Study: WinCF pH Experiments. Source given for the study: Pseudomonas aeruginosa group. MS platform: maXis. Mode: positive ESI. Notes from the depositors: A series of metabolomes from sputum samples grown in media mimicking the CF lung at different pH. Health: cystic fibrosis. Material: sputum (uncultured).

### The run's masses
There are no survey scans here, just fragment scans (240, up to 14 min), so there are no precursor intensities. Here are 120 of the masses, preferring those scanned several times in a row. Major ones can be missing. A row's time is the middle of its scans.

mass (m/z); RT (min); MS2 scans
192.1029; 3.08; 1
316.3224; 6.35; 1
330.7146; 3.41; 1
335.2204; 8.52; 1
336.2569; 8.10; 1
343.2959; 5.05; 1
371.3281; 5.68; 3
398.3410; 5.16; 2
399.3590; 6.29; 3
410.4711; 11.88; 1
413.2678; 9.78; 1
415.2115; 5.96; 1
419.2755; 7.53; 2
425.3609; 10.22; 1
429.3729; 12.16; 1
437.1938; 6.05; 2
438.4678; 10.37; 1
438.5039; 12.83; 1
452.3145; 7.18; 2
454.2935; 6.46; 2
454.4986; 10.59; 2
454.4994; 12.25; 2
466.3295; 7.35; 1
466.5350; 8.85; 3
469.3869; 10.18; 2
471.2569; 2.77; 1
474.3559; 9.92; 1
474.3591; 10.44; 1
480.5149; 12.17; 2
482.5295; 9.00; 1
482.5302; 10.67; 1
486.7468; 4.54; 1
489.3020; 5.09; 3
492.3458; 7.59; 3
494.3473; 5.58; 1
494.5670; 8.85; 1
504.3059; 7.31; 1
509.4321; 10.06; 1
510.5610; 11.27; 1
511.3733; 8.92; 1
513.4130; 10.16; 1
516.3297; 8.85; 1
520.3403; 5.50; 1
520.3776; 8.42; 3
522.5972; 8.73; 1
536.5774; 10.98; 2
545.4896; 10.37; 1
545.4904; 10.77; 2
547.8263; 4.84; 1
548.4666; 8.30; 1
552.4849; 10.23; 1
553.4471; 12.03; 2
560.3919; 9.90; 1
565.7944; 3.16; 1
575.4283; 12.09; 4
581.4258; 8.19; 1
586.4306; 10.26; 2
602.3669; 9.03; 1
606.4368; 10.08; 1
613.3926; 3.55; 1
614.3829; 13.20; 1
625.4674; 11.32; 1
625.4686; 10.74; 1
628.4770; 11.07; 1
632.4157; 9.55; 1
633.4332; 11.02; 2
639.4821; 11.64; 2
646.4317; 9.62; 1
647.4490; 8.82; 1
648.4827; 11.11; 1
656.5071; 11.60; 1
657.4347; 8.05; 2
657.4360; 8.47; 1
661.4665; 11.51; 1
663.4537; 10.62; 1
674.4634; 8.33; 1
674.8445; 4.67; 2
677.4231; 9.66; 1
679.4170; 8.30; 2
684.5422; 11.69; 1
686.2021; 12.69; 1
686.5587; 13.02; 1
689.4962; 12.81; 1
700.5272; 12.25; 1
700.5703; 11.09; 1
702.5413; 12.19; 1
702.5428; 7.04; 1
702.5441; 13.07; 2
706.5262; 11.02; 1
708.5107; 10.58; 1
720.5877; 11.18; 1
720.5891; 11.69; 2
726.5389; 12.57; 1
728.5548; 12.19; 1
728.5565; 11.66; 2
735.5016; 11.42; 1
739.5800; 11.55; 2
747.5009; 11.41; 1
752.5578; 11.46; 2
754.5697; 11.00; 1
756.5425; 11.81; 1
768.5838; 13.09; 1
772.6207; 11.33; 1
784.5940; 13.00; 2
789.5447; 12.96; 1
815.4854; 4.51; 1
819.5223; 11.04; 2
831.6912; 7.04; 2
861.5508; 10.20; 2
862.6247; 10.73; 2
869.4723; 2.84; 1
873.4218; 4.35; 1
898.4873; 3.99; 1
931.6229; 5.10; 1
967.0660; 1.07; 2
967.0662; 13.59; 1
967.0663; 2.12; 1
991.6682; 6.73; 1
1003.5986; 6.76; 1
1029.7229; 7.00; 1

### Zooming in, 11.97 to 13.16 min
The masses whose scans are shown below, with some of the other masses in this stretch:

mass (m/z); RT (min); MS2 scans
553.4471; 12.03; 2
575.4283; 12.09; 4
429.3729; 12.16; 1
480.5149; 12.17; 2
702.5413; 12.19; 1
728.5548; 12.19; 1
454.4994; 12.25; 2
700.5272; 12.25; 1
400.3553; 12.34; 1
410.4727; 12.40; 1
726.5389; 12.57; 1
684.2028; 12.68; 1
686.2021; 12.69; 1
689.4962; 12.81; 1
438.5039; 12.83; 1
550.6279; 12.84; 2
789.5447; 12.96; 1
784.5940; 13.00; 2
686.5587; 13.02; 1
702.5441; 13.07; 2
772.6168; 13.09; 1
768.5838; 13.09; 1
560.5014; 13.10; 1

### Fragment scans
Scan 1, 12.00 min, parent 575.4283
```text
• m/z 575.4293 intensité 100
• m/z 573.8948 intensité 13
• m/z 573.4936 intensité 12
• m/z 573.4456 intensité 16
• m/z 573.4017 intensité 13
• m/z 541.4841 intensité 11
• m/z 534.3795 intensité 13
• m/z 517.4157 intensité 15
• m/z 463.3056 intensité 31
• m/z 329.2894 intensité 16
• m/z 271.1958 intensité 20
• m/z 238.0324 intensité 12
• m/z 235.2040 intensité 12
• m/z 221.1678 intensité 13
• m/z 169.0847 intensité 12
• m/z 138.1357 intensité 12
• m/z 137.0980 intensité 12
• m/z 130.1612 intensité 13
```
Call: Ion formula probably C33H60NaO6+. A better scan would help confirm this.

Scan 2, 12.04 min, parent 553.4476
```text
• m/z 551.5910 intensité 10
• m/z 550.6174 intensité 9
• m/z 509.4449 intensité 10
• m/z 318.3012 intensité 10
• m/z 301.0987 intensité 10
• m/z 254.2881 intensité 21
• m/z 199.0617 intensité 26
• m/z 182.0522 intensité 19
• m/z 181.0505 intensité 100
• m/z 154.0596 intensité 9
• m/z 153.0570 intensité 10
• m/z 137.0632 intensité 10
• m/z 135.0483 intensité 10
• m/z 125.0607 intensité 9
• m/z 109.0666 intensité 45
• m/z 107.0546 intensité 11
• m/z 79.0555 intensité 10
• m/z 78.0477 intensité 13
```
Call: Ion formula probably C33H61O6+.

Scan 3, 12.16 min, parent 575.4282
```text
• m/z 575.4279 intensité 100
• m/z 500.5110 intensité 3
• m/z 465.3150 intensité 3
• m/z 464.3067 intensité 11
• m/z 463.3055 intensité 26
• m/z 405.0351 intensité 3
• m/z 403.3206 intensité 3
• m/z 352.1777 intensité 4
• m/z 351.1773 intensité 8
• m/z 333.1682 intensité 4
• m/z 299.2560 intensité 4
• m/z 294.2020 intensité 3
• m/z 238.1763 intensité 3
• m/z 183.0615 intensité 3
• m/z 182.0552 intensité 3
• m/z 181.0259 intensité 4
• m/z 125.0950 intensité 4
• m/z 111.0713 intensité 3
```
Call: Ion formula probably C33H60NaO6+.
Annotated peaks:
  m/z 125.0950 C8H13O+
  m/z 183.0615 C7H12NaO4+
  m/z 299.2560 C18H35O3+
  m/z 333.1682 C17H26NaO5+
  m/z 351.1773 C17H28NaO6+
  m/z 403.3206 C26H43O3+
  m/z 463.3055 C25H44NaO6+ (C8H16 lost)
  m/z 465.3150 C25H46NaO6+ (C8H14 lost)
  m/z 575.4279 C33H60NaO6+ (precursor)

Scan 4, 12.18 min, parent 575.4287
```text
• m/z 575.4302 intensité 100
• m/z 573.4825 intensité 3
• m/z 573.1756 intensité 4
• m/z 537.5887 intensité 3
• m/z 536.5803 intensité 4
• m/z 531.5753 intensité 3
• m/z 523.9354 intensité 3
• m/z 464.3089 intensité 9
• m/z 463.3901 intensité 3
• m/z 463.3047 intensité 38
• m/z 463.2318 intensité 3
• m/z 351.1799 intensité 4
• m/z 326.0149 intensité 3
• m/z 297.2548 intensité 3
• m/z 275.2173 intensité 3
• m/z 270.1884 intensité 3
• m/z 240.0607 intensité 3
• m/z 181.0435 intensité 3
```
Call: Ion formula probably C33H60NaO6+.
Annotated peaks:
  m/z 463.3047 C25H44NaO6+ (C8H16 lost)
  m/z 575.4302 C33H60NaO6+ (precursor)

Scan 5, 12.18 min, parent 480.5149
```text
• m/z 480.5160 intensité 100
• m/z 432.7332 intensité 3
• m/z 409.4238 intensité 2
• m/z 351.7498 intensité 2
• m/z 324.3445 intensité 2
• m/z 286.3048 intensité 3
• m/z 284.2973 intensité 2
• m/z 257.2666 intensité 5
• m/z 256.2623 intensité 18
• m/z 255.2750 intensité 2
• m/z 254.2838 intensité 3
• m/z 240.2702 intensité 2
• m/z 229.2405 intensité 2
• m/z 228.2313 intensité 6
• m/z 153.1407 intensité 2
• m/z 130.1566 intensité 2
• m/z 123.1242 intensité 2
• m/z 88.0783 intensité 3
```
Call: Ion C32H66NO+, likely [M+H]+ of C32H65NO; structure open.

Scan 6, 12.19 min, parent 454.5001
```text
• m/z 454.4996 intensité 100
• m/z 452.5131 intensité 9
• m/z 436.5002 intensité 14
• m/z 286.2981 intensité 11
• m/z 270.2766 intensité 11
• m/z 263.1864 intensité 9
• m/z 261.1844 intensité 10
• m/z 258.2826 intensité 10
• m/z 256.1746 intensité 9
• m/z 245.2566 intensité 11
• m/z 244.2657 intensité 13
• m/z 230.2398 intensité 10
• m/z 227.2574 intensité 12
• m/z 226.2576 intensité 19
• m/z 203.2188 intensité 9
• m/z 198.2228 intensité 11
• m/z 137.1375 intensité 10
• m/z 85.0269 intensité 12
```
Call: Ion formula probably C30H64NO+. A better scan would help confirm this.

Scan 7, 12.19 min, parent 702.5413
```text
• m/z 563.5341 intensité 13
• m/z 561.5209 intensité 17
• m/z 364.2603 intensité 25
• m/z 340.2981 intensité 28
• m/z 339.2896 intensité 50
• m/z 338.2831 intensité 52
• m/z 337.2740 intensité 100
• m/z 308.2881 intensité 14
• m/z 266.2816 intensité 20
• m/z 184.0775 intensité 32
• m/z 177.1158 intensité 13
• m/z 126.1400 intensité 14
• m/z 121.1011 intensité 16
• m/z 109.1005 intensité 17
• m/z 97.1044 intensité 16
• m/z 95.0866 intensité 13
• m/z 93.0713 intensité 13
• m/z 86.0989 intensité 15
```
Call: Composition C39H77NO7P+; not identified further. Class: Glycerophospholipids.
Annotated peaks:
  m/z 109.1005 C8H13+
  m/z 121.1011 C9H13+
  m/z 177.1158 C11H15NO+•
  m/z 337.2740 C21H37O3+
  m/z 339.2896 C21H39O3+
  m/z 340.2981 C24H38N+
  m/z 364.2603 C18H39NO4P+
  m/z 561.5209 C37H69O3+ (C2H8NO4P lost)

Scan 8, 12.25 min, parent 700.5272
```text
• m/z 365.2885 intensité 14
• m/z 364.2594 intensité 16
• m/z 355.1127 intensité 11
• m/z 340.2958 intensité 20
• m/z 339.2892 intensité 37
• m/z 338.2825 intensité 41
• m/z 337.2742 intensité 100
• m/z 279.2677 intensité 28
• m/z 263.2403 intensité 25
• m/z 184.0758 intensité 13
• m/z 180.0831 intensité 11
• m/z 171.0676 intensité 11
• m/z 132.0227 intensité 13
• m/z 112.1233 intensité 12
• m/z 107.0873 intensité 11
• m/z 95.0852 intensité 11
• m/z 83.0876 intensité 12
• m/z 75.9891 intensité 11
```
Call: Composition C39H75NO7P+; not identified further. Class: Glycerophospholipids.
Annotated peaks:
  m/z 95.0852 C7H11+
  m/z 171.0676 C11H9NO+•
  m/z 184.0758 C12H10NO+
  m/z 279.2677 C19H35O+
  m/z 337.2742 C21H37O3+
  m/z 339.2892 C21H39O3+
  m/z 364.2594 C18H39NO4P+

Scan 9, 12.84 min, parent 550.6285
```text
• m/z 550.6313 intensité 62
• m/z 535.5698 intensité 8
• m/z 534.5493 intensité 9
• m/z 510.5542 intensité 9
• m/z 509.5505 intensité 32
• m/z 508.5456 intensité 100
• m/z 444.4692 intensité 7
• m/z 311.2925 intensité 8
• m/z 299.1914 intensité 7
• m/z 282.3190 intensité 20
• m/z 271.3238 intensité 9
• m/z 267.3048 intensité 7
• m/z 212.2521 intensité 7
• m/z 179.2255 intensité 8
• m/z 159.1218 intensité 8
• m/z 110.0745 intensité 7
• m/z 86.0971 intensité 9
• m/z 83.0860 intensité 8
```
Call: Ion formula probably C38H80N+. Some main peaks are unassigned, so the spectrum may be mixed.

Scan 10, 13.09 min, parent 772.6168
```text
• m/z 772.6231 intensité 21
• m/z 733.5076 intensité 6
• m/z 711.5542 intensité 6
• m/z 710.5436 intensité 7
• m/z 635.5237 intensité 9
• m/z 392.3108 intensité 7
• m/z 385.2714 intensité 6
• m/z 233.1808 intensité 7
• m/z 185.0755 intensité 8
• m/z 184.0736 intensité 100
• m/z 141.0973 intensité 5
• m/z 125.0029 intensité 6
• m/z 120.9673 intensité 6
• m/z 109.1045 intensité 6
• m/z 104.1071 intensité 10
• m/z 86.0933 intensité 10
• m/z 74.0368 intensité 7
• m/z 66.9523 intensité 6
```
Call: Level 3: PC O-36:2 | C44H86NO7P | [M+H]+.
Annotated peaks:
  m/z 104.1071 C5H14NO+
  m/z 120.9673 C2H2O4P+
  m/z 184.0736 C5H15NO4P+
  m/z 710.5436 C41H77NO6P+
  m/z 772.6231 C44H87NO7P+ (precursor)

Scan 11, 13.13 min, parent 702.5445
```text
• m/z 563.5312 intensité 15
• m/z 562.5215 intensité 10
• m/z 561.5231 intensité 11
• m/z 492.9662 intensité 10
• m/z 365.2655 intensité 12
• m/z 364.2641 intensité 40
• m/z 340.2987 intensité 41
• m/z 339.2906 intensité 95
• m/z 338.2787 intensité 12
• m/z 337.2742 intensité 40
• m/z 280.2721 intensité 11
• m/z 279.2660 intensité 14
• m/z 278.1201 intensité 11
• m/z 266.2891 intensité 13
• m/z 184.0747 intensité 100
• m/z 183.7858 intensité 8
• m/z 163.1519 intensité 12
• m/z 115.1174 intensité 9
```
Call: Composition C39H77NO7P+; not identified further. Class: Glycerophospholipids.
Annotated peaks:
  m/z 184.0747 C12H10NO+
  m/z 337.2742 C21H37O3+
  m/z 339.2906 C21H39O3+
  m/z 340.2987 C24H38N+
  m/z 364.2641 C25H34NO+
  m/z 561.5231 C37H69O3+ (C2H8NO4P lost)
  m/z 562.5215 C36H68NO3+ (C3H9O4P lost)

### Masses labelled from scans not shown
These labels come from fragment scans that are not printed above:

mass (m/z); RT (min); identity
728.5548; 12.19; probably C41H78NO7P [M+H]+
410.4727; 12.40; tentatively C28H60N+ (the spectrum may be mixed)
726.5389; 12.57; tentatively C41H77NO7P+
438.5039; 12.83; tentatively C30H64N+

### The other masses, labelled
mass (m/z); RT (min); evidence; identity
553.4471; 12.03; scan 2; tentatively C33H61O6+
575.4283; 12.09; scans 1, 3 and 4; tentatively C33H60NaO6+
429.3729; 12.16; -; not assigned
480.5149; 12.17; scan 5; probably C32H65NO [M+H]+
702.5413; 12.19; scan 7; C39H77NO7P+
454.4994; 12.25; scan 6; tentatively C30H64NO+
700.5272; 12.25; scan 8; C39H75NO7P+
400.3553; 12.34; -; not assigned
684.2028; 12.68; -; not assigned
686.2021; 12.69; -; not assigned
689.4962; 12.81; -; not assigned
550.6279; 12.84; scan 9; tentatively C38H80N+ (the spectrum may be mixed)
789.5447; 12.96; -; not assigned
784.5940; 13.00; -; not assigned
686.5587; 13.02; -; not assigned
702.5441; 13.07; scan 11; C39H77NO7P+
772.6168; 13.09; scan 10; PC O-36:2, C44H86NO7P [M+H]+
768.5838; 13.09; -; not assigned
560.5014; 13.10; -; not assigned